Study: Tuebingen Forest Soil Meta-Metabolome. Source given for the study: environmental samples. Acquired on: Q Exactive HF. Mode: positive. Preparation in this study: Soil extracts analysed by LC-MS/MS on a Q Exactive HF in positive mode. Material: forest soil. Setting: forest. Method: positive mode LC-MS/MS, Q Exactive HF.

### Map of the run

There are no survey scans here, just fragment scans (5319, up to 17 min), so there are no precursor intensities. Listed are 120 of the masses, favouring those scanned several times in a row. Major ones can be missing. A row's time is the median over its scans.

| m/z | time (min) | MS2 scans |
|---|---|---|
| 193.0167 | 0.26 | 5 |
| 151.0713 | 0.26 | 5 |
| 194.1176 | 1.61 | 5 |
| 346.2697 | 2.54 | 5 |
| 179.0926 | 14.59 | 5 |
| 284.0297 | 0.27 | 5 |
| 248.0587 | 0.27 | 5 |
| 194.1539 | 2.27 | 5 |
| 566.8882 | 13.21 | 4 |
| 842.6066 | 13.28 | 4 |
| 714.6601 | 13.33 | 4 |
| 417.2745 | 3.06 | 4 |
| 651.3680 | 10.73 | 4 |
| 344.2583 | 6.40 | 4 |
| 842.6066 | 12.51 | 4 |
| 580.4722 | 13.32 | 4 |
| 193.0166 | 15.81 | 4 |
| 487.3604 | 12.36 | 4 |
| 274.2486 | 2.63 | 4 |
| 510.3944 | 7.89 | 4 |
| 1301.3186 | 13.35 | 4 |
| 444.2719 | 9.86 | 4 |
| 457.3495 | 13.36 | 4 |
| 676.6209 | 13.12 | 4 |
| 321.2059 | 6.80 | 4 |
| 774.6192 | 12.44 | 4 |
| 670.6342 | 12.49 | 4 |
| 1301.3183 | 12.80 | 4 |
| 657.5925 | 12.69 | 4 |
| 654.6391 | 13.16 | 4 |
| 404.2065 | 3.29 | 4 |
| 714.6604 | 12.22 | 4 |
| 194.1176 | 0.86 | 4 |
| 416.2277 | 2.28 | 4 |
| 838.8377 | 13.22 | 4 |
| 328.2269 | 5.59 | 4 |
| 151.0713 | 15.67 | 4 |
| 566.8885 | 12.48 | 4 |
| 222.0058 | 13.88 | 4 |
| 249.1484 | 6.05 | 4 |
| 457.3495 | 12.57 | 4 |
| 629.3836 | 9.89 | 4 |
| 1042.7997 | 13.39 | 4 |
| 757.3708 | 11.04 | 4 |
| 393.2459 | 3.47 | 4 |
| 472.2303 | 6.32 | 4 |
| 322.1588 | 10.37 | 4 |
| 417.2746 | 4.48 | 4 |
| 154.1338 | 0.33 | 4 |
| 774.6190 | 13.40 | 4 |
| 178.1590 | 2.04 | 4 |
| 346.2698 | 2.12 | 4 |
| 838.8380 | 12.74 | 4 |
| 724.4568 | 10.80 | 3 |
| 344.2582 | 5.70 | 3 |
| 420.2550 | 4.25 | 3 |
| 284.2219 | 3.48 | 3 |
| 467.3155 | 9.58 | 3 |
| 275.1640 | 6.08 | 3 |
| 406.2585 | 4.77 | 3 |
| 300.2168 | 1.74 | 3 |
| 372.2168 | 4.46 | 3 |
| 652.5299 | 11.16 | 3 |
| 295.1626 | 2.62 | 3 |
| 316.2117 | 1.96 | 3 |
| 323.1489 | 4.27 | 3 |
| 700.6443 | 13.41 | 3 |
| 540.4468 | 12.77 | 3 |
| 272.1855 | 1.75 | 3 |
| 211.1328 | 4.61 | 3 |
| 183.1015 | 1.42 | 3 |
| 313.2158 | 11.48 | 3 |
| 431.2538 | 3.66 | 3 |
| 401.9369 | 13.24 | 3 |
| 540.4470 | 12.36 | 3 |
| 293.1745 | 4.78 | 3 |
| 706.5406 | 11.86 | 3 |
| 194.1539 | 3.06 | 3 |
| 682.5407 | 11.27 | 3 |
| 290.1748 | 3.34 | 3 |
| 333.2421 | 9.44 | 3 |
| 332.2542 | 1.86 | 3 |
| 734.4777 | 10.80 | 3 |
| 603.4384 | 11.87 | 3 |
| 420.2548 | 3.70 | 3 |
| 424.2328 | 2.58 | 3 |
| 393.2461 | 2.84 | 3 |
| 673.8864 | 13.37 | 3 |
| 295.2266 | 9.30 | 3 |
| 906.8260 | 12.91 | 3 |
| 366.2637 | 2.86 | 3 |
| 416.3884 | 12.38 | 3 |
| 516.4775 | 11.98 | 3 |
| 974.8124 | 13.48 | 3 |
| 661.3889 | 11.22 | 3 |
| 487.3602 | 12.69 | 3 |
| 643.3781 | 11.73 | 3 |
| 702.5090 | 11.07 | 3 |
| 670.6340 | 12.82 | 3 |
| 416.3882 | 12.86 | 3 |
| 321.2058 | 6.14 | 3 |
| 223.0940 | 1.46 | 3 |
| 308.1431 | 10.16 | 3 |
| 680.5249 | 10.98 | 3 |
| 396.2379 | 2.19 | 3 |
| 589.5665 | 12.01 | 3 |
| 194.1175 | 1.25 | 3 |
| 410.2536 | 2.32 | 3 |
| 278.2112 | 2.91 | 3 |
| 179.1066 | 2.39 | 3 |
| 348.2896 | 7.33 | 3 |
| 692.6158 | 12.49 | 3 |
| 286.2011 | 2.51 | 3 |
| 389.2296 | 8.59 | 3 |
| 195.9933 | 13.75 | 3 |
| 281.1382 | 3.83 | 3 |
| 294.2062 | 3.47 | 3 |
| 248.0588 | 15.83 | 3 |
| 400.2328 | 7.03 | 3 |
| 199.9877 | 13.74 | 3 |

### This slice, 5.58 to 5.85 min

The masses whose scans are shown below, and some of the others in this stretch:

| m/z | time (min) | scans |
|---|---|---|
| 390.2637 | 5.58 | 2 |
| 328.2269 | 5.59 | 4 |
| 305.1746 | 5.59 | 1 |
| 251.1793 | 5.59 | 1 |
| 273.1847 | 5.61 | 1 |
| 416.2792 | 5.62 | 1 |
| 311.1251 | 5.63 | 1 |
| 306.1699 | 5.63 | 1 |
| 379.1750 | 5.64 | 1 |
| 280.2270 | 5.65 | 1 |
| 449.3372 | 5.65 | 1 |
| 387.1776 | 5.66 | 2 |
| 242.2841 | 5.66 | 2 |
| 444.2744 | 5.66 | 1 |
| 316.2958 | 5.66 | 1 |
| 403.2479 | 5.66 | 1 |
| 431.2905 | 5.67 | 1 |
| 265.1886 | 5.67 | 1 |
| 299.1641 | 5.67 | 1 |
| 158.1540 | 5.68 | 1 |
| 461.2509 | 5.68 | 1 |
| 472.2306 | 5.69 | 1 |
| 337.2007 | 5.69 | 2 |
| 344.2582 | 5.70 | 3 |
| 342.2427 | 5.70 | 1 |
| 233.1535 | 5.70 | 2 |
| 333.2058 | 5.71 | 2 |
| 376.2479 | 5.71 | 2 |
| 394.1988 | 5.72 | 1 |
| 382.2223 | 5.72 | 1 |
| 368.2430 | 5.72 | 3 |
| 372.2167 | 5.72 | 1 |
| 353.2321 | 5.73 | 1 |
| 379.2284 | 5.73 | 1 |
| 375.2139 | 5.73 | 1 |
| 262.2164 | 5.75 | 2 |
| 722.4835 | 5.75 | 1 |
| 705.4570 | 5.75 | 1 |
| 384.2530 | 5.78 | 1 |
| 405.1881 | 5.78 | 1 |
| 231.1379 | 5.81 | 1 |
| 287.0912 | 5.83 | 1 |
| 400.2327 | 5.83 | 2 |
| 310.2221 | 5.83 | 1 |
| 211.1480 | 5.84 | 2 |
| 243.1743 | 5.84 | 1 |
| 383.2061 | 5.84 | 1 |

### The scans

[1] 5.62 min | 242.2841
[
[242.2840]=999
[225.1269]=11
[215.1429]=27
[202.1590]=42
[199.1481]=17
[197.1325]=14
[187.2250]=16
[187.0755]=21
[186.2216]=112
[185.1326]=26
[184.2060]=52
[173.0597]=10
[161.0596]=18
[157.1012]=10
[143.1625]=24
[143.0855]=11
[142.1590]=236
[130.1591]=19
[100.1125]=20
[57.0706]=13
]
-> Composition C16H36N+; not identified further. This scan alone may not settle the call. Estimated probability 0.95.
Assigned peaks: 242.2840: C16H36N+ (precursor) | 186.2216: C12H28N+ loss of C4H8 | 184.2060: C12H26N+ loss of C4H10 | 142.1590: C9H20N+ | 130.1591: C8H20N+ | 100.1125: C6H14N+ | 57.0706: C4H9+

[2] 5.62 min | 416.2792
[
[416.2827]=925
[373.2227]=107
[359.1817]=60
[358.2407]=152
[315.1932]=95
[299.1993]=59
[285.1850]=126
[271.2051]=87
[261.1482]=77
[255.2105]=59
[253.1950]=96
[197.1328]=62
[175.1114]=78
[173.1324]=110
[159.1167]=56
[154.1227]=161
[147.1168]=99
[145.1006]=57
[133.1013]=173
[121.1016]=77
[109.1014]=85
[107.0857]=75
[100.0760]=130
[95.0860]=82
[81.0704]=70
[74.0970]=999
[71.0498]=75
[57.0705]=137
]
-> Tentative formulas, best first: C25H38NO4+, score 0.83. Top candidate: [M+H]+ of C25H37NO4. If C25H38NO4+: fragments: 285.1850 C19H25O2+, 271.2051 C19H27O+, 261.1482 C16H21O3+, 255.2105 C19H27+, 253.1950 C19H25+, 197.1328 C15H17+, 175.1114 C12H15O+, 154.1227 C9H16NO+, 109.1014 C8H13+, 107.0857 C8H11+, 100.0760 C5H10NO+, 95.0860 C7H11+, 81.0704 C6H9+, 74.0970 C4H12N+, 71.0498 C4H7O+, 57.0705 C4H9+.

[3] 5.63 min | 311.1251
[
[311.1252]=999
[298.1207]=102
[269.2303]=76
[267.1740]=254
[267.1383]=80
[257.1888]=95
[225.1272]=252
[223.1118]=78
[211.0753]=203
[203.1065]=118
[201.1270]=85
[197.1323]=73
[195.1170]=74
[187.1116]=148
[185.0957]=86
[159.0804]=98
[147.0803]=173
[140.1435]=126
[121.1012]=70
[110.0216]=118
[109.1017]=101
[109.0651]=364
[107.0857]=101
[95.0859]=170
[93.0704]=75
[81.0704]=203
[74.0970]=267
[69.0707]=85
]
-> Composition C17H20NaO4+; not identified further. Another ion of the same compound would help confirm this. Estimated probability 0.97.
Assigned peaks: 311.1252: C17H20NaO4+ (precursor) | 225.1272: C16H17O+ loss of CH3NaO3 | 223.1118: C16H15O+ | 211.0753: C14H11O2+ | 203.1065: C13H15O2+ | 201.1270: C14H17O+ | 197.1323: C15H17+ | 195.1170: C15H15+ | 187.1116: C13H15O+ | 185.0957: C13H13O+ | 159.0804: C11H11O+ | 147.0803: C10H11O+ | 109.1017: C8H13+ | 109.0651: C7H9O+ | 107.0857: C8H11+ | 95.0859: C7H11+ | 93.0704: C7H9+ | 81.0704: C6H9+ | 69.0707: C5H9+

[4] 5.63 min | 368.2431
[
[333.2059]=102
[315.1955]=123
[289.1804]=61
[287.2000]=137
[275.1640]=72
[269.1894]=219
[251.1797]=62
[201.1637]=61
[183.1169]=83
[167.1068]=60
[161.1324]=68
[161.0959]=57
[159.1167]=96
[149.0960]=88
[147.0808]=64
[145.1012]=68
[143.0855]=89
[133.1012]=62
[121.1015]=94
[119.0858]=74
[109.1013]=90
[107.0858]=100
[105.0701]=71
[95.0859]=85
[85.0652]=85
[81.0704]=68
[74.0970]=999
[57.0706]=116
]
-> Composition C20H34NO5+; not identified further. Estimated probability 1.00.
Assigned peaks: 333.2059: C20H29O4+ loss of H2O + NH3 | 315.1955: C20H27O3+ loss of 2 H2O + NH3 | 289.1804: C18H25O3+ | 275.1640: C17H23O3+ | 251.1797: C19H23+ | 201.1637: C15H21+ | 183.1169: C14H15+ | 167.1068: C10H15O2+ | 161.1324: C12H17+ | 161.0959: C11H13O+ | 147.0808: C10H11O+ | 143.0855: C11H11+ | 119.0858: C9H11+ | 109.1013: C8H13+ | 107.0858: C8H11+ | 105.0701: C8H9+ | 95.0859: C7H11+ | 85.0652: C5H9O+ | 81.0704: C6H9+ | 57.0706: C4H9+

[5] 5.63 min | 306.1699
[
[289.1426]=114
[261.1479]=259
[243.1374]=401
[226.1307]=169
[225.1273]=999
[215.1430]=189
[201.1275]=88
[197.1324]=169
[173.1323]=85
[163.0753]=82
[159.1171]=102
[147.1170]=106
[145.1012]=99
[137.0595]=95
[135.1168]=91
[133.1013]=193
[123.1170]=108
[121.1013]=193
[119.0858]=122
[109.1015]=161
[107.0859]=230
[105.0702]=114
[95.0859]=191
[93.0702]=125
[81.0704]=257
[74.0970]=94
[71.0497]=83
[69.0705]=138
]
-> Likely formula C17H20O4 ([M+NH4]+, ion C17H24NO4+). Estimated probability 0.92.
Assigned peaks: 261.1479: C16H21O3+ loss of CH3NO | 243.1374: C16H19O2+ loss of CH5NO2 | 225.1273: C16H17O+ | 215.1430: C15H19O+ loss of C2H5NO3 | 201.1275: C14H17O+ | 197.1324: C15H17+ | 163.0753: C10H11O2+ | 137.0595: C8H9O2+ | 119.0858: C9H11+ | 109.1015: C8H13+ | 107.0859: C8H11+ | 105.0702: C8H9+ | 95.0859: C7H11+ | 93.0702: C7H9+ | 81.0704: C6H9+ | 71.0497: C4H7O+ | 69.0705: C5H9+

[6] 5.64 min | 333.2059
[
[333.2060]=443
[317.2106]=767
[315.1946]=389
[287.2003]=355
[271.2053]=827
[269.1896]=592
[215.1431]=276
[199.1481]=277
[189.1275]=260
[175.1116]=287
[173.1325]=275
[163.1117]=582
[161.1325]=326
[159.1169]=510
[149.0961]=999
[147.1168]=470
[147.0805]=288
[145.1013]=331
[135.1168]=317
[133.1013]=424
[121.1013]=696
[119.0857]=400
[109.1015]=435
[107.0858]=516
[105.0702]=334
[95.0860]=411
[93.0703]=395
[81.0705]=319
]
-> Composition C20H29O4+; not identified further. Estimated probability 1.00.
Assigned peaks: 333.2060: C20H29O4+ (precursor) | 287.2003: C19H27O2+ loss of CH2O2 | 271.2053: C19H27O+ loss of CH2O3 | 269.1896: C19H25O+ loss of CH2O2 + H2O | 215.1431: C15H19O+ | 199.1481: C15H19+ | 189.1275: C13H17O+ | 175.1116: C12H15O+ | 163.1117: C11H15O+ | 161.1325: C12H17+ | 147.0805: C10H11O+ | 119.0857: C9H11+ | 109.1015: C8H13+ | 107.0858: C8H11+ | 105.0702: C8H9+ | 95.0860: C7H11+ | 93.0703: C7H9+ | 81.0705: C6H9+

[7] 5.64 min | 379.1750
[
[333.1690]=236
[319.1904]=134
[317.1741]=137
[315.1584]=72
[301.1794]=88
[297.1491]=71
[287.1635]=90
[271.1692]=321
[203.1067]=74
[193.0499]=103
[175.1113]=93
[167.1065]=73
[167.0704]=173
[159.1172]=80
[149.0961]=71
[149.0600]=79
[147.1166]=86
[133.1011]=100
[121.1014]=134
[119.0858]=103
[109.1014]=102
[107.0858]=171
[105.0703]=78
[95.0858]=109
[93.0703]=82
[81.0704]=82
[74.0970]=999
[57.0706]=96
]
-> Likely formula C20H26O7 ([M+H]+, ion C20H27O7+).

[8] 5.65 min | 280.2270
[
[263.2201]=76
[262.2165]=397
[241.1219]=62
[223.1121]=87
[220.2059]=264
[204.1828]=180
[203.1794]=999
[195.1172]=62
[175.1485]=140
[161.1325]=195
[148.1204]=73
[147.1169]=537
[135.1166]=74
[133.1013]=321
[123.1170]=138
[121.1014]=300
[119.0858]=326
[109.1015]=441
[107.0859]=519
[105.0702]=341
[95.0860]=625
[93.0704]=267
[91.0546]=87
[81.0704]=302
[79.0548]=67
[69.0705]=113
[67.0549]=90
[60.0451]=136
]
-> Likely formula C17H29NO2 ([M+H]+, ion C17H30NO2+). Estimated probability 0.78.
Assigned peaks: 262.2165: C17H28NO+ loss of H2O | 220.2059: C15H26N+ loss of C2H4O2 | 203.1794: C15H23+ loss of C2H7NO2 | 175.1485: C13H19+ | 161.1325: C12H17+ | 119.0858: C9H11+ | 109.1015: C8H13+ | 107.0859: C8H11+ | 105.0702: C8H9+ | 95.0860: C7H11+ | 93.0704: C7H9+ | 91.0546: C7H7+ | 81.0704: C6H9+ | 79.0548: C6H7+ | 69.0705: C5H9+ | 67.0549: C5H7+ | 60.0451: C2H6NO+

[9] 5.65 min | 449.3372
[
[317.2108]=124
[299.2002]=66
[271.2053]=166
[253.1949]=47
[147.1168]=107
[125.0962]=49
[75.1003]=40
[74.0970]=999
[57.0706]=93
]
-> Tentative formulas, best first: C26H45N2O4+, score 0.56. Top candidate: [M+H]+ of C26H44N2O4. If C26H45N2O4+: fragments: 317.2108 C20H29O3+, 271.2053 C19H27O+, 125.0962 C8H13O+, 74.0970 C4H12N+, 57.0706 C4H9+.

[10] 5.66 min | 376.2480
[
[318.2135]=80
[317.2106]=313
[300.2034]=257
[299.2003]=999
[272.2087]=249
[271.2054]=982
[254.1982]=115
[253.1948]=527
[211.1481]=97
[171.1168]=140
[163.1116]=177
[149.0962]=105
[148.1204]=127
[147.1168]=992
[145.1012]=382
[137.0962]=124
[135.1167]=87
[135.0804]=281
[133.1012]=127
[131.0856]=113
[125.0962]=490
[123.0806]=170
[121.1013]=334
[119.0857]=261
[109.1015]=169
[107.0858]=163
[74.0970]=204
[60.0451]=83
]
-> Composition C22H34NO4+; not identified further. Estimated probability 1.00. Class: Prenol lipids.
Assigned peaks: 299.2003: C20H27O2+ loss of C2H7NO2 | 271.2054: C19H27O+ | 253.1948: C19H25+ | 211.1481: C16H19+ | 171.1168: C13H15+ | 163.1116: C11H15O+ | 137.0962: C9H13O+ | 135.0804: C9H11O+ | 125.0962: C8H13O+ | 123.0806: C8H11O+ | 119.0857: C9H11+ | 109.1015: C8H13+ | 107.0858: C8H11+

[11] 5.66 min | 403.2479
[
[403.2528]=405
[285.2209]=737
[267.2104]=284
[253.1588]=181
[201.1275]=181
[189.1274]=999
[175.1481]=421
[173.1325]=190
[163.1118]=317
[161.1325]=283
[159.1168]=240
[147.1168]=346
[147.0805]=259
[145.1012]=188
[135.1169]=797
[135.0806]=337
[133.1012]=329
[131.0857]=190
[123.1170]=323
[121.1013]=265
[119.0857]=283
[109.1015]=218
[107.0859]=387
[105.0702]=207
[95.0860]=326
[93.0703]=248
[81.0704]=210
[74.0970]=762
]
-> Composition C24H35O5+; not identified further. Estimated probability 0.97. Class: Prenol lipids.
Assigned peaks: 403.2528: C24H35O5+ (precursor) | 285.2209: C20H29O+ | 267.2104: C20H27+ | 253.1588: C18H21O+ | 201.1275: C14H17O+ | 189.1274: C13H17O+ | 175.1481: C13H19+ | 163.1118: C11H15O+ | 161.1325: C12H17+ | 147.0805: C10H11O+ | 135.0806: C9H11O+ | 119.0857: C9H11+ | 109.1015: C8H13+ | 107.0859: C8H11+ | 105.0702: C8H9+ | 95.0860: C7H11+ | 93.0703: C7H9+ | 81.0704: C6H9+

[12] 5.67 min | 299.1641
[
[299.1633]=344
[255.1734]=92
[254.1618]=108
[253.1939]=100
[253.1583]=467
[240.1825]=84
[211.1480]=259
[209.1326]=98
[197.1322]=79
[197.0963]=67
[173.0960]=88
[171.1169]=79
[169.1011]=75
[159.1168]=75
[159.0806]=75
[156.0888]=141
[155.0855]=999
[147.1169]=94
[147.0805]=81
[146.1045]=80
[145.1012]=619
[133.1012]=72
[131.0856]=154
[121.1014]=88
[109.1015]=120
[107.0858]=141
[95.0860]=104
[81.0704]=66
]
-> Composition C19H23O3+; not identified further. Estimated probability 1.00.
Assigned peaks: 299.1633: C19H23O3+ (precursor) | 253.1583: C18H21O+ loss of CH2O2 | 211.1480: C16H19+ loss of C3H4O3 | 209.1326: C16H17+ loss of C3H6O3 | 197.1322: C15H17+ | 197.0963: C14H13O+ | 173.0960: C12H13O+ | 171.1169: C13H15+ | 169.1011: C13H13+ | 159.0806: C11H11O+ | 155.0855: C12H11+ | 147.0805: C10H11O+ | 109.1015: C8H13+ | 107.0858: C8H11+ | 95.0860: C7H11+ | 81.0704: C6H9+
Structure candidates for C19H22O3 [M+H]+, most likely first: CC(=O)c1ccc2c(c1)C1C(=O)OCC3(C)CCCC2(C)C13 7% | CC(C)c1ccc2c(c1)C(=O)CC1C3(C)CCCC21OC3=O 4% | not listed 89%

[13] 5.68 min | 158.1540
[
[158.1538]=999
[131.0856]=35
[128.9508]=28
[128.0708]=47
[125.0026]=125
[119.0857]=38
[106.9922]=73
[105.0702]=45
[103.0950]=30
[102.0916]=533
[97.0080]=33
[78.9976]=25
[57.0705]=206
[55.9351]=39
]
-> Composition C9H20NO+; not identified further. Estimated probability 1.00.
Assigned peaks: 158.1538: C9H20NO+ (precursor) | 102.0916: C5H12NO+ loss of C4H8 | 57.0705: C4H9+

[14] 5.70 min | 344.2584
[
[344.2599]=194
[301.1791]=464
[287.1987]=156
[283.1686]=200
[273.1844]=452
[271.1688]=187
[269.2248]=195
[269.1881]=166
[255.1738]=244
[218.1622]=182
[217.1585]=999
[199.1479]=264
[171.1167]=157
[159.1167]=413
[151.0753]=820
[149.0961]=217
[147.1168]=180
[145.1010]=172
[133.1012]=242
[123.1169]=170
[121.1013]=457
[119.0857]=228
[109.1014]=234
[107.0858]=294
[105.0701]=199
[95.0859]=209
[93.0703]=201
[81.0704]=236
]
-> Composition C22H34NO2+; not identified further. Estimated probability 0.91.
Assigned peaks: 344.2599: C22H34NO2+ (precursor) | 273.1844: C18H25O2+ loss of C4H9N | 271.1688: C18H23O2+ loss of C4H11N | 255.1738: C18H23O+ loss of C4H11NO | 217.1585: C15H21O+ | 199.1479: C15H19+ | 171.1167: C13H15+ | 151.0753: C9H11O2+ | 119.0857: C9H11+ | 109.1014: C8H13+ | 107.0858: C8H11+ | 105.0701: C8H9+ | 95.0859: C7H11+ | 93.0703: C7H9+ | 81.0704: C6H9+

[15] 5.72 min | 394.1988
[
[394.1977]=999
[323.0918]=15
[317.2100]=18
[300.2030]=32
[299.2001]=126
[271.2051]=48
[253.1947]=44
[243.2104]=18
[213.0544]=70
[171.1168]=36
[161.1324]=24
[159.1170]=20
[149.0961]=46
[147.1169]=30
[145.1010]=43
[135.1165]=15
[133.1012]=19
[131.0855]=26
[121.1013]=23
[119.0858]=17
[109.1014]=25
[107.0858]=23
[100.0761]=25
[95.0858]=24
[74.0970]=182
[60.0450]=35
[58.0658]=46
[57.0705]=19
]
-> Composition C22H29NNaO4+; not identified further. Another ion of the same compound would help confirm this. Estimated probability 0.97.
Assigned peaks: 394.1977: C22H29NNaO4+ (precursor) | 299.2001: C20H27O2+ loss of C2H2NNaO2 | 271.2051: C19H27O+ | 253.1947: C19H25+ | 243.2104: C18H27+ | 213.0544: C13H9O3+ | 171.1168: C13H15+ | 161.1324: C12H17+ | 119.0858: C9H11+ | 109.1014: C8H13+ | 107.0858: C8H11+ | 100.0761: C5H10NO+ | 95.0858: C7H11+ | 74.0970: C4H12N+ | 60.0450: C2H6NO+ | 58.0658: C3H8N+ | 57.0705: C4H9+

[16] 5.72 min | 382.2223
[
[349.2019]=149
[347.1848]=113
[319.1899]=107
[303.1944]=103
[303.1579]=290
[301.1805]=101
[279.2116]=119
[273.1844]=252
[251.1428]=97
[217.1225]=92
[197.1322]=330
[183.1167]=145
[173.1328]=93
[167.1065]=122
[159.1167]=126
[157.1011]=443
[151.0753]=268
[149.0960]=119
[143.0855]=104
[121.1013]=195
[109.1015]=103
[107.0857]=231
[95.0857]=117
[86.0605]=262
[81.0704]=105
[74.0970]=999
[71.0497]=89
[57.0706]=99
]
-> Ion formula probably C20H32NO6+. Estimated probability 0.90.
Assigned peaks: 347.1848: C20H27O5+ loss of H2O + NH3 | 319.1899: C19H27O4+ loss of CH5NO2 | 301.1805: C19H25O3+ | 273.1844: C18H25O2+ | 251.1428: C18H19O+ | 217.1225: C14H17O2+ | 197.1322: C15H17+ | 183.1167: C14H15+ | 167.1065: C10H15O2+ | 157.1011: C12H13+ | 151.0753: C9H11O2+ | 143.0855: C11H11+ | 109.1015: C8H13+ | 107.0857: C8H11+ | 95.0857: C7H11+ | 81.0704: C6H9+ | 71.0497: C4H7O+ | 57.0706: C4H9+

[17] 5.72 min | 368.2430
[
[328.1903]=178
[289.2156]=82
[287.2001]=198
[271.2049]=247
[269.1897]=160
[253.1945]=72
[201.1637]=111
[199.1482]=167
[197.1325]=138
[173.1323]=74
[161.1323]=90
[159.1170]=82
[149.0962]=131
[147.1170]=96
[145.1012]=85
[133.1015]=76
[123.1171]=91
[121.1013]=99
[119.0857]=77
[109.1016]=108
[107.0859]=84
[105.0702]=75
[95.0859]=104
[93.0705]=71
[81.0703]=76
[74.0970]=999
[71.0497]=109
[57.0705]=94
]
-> Composition C20H34NO5+; not identified further. Estimated probability 1.00.
Assigned peaks: 287.2001: C19H27O2+ | 269.1897: C19H25O+ | 253.1945: C19H25+ | 201.1637: C15H21+ | 199.1482: C15H19+ | 197.1325: C15H17+ | 161.1323: C12H17+ | 119.0857: C9H11+ | 109.1016: C8H13+ | 107.0859: C8H11+ | 105.0702: C8H9+ | 95.0859: C7H11+ | 93.0705: C7H9+ | 81.0703: C6H9+ | 71.0497: C4H7O+ | 57.0705: C4H9+

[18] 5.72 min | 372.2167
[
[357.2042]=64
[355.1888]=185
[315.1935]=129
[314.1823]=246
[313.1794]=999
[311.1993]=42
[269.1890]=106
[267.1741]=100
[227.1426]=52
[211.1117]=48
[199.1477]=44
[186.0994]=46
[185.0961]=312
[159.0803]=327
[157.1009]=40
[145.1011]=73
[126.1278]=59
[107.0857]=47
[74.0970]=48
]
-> Composition C22H30NO4+; not identified further. Estimated probability 0.99.
Assigned peaks: 313.1794: C20H25O3+ loss of C2H5NO | 267.1741: C19H23O+ | 227.1426: C16H19O+ | 211.1117: C15H15O+ | 199.1477: C15H19+ | 185.0961: C13H13O+ | 159.0803: C11H11O+ | 157.1009: C12H13+ | 107.0857: C8H11+

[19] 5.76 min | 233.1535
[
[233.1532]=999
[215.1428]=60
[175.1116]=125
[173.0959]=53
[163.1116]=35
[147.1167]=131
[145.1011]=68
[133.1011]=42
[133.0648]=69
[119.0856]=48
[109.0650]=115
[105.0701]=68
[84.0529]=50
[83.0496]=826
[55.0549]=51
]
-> Composition C15H21O2+; not identified further. Estimated probability 1.00.
Assigned peaks: 233.1532: C15H21O2+ (precursor) | 215.1428: C15H19O+ loss of H2O | 175.1116: C12H15O+ loss of C3H6O | 173.0959: C12H13O+ loss of C3H8O | 163.1116: C11H15O+ loss of C4H6O | 133.0648: C9H9O+ | 119.0856: C9H11+ | 109.0650: C7H9O+ | 105.0701: C8H9+ | 83.0496: C5H7O+ | 55.0549: C4H7+

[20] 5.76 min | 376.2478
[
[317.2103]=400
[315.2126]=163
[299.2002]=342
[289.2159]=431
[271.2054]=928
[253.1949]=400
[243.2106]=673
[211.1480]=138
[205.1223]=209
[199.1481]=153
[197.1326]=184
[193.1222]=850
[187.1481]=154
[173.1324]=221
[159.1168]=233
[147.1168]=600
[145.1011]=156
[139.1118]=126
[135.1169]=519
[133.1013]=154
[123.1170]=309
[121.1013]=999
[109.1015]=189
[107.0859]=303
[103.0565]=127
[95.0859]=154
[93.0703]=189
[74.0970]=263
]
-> Ion formula probably C22H34NO4+. Estimated probability 0.65.
Assigned peaks: 299.2002: C20H27O2+ loss of C2H7NO2 | 289.2159: C19H29O2+ loss of C3H5NO2 | 271.2054: C19H27O+ | 253.1949: C19H25+ | 243.2106: C18H27+ | 211.1480: C16H19+ | 205.1223: C13H17O2+ | 199.1481: C15H19+ | 197.1326: C15H17+ | 193.1222: C12H17O2+ | 187.1481: C14H19+ | 139.1118: C9H15O+ | 109.1015: C8H13+ | 107.0859: C8H11+ | 95.0859: C7H11+ | 93.0703: C7H9+ | 74.0970: C4H12N+

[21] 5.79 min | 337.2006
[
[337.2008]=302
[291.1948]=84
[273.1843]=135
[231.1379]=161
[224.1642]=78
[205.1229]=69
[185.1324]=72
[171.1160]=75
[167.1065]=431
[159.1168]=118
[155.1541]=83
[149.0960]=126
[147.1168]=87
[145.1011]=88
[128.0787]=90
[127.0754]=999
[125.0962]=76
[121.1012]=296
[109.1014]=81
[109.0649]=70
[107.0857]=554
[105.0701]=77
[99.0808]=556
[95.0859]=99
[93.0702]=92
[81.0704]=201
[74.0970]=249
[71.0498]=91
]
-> Likely formula C19H28O5 ([M+H]+, ion C19H29O5+). Estimated probability 0.74.
Assigned peaks: 337.2008: C19H29O5+ (precursor) | 231.1379: C15H19O2+ | 205.1229: C13H17O2+ | 185.1324: C14H17+ | 167.1065: C10H15O2+ | 127.0754: C7H11O2+ | 125.0962: C8H13O+ | 109.1014: C8H13+ | 109.0649: C7H9O+ | 107.0857: C8H11+ | 105.0701: C8H9+ | 99.0808: C6H11O+ | 95.0859: C7H11+ | 93.0702: C7H9+ | 81.0704: C6H9+ | 71.0498: C4H7O+

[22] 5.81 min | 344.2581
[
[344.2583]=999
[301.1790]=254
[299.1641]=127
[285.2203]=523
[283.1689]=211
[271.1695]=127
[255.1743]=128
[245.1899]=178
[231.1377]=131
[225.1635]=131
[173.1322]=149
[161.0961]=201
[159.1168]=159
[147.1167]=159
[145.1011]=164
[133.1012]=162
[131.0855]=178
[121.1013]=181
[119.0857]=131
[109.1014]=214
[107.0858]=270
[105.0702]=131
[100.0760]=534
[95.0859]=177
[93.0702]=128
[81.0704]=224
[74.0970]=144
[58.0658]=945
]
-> Composition C22H34NO2+; not identified further. Estimated probability 0.95.
Assigned peaks: 344.2583: C22H34NO2+ (precursor) | 271.1695: C18H23O2+ loss of C4H11N | 255.1743: C18H23O+ loss of C4H11NO | 245.1899: C17H25O+ loss of C5H9NO | 231.1377: C15H19O2+ | 225.1635: C17H21+ | 161.0961: C11H13O+ | 119.0857: C9H11+ | 109.1014: C8H13+ | 107.0858: C8H11+ | 105.0702: C8H9+ | 100.0760: C5H10NO+ | 95.0859: C7H11+ | 93.0702: C7H9+ | 81.0704: C6H9+ | 74.0970: C4H12N+ | 58.0658: C3H8N+

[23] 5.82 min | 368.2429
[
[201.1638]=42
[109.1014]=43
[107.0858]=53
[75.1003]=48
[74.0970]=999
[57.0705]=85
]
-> Composition C20H34NO5+; not identified further. Estimated probability 0.98.
Assigned peaks: 201.1638: C15H21+ | 109.1014: C8H13+ | 107.0858: C8H11+ | 57.0705: C4H9+

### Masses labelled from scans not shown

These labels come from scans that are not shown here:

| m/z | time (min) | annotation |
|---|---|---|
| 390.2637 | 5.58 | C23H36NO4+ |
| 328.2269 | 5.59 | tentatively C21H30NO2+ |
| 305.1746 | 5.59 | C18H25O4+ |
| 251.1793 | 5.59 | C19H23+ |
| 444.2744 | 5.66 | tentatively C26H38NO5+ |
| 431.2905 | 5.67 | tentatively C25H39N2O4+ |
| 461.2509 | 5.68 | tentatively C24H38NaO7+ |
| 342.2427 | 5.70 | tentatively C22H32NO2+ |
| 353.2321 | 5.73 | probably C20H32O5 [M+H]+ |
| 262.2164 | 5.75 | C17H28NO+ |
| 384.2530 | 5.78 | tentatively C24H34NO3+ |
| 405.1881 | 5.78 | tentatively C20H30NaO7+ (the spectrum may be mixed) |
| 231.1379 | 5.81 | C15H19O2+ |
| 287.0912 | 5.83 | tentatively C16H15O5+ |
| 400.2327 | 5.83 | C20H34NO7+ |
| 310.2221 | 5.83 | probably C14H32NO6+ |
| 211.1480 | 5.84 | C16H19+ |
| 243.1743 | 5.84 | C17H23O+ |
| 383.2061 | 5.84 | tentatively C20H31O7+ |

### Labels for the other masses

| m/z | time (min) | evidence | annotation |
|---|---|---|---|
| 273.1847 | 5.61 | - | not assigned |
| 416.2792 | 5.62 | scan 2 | not assigned |
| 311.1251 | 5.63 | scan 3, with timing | probably [M+Na]+ of the molecule that gives 306.1699 (C17H20O4) |
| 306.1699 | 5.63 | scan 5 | probably C17H20O4 [M+NH4]+ |
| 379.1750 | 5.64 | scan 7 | probably C20H26O7 [M+H]+ |
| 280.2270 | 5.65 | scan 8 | probably C17H29NO2 [M+H]+ |
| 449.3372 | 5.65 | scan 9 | not assigned |
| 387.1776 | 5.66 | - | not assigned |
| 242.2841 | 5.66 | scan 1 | probably C16H36N+ |
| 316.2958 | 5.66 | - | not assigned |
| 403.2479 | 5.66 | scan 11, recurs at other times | C24H35O5+ (perhaps background, or a peak's tail) |
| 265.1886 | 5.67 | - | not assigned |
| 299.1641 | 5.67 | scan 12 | C19H23O3+ |
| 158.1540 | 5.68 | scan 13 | C9H20NO+ |
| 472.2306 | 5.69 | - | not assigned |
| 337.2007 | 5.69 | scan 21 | probably C19H28O5 [M+H]+ |
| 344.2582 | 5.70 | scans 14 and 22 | C22H34NO2+ |
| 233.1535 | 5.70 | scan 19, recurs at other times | C15H21O2+ (perhaps background, or a peak's tail) |
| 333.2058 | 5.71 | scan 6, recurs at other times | C20H29O4+ (perhaps background, or a peak's tail) |
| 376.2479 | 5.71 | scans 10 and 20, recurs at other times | C22H34NO4+ (perhaps background, or a peak's tail) |
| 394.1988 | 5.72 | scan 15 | probably C22H29NNaO4+ |
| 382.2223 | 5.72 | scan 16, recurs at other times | tentatively C20H32NO6+ (perhaps background, or a peak's tail) |
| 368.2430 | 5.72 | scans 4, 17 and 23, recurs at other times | C20H34NO5+ (perhaps background, or a peak's tail) |
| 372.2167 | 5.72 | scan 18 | C22H30NO4+ |
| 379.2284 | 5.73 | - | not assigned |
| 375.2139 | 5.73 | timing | probably [M+Na]+ of the molecule that gives 353.2321 (C20H32O5) |
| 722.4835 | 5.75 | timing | probably [2M+NH4]+ of the molecule that gives 353.2321 (C20H32O5) |
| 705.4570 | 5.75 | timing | probably [2M+H]+ of the molecule that gives 353.2321 (C20H32O5) |

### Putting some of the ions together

- At 5.63 min, 2 masses probably come from one molecule, C17H20O4: 306.1699 [M+NH4]+ and 311.1251 [M+Na]+.
- At 5.73 min, 4 masses probably come from one molecule, C20H32O5: 353.2321 [M+H]+, 375.2139 [M+Na]+, 705.4570 [2M+H]+ and 722.4835 [2M+NH4]+.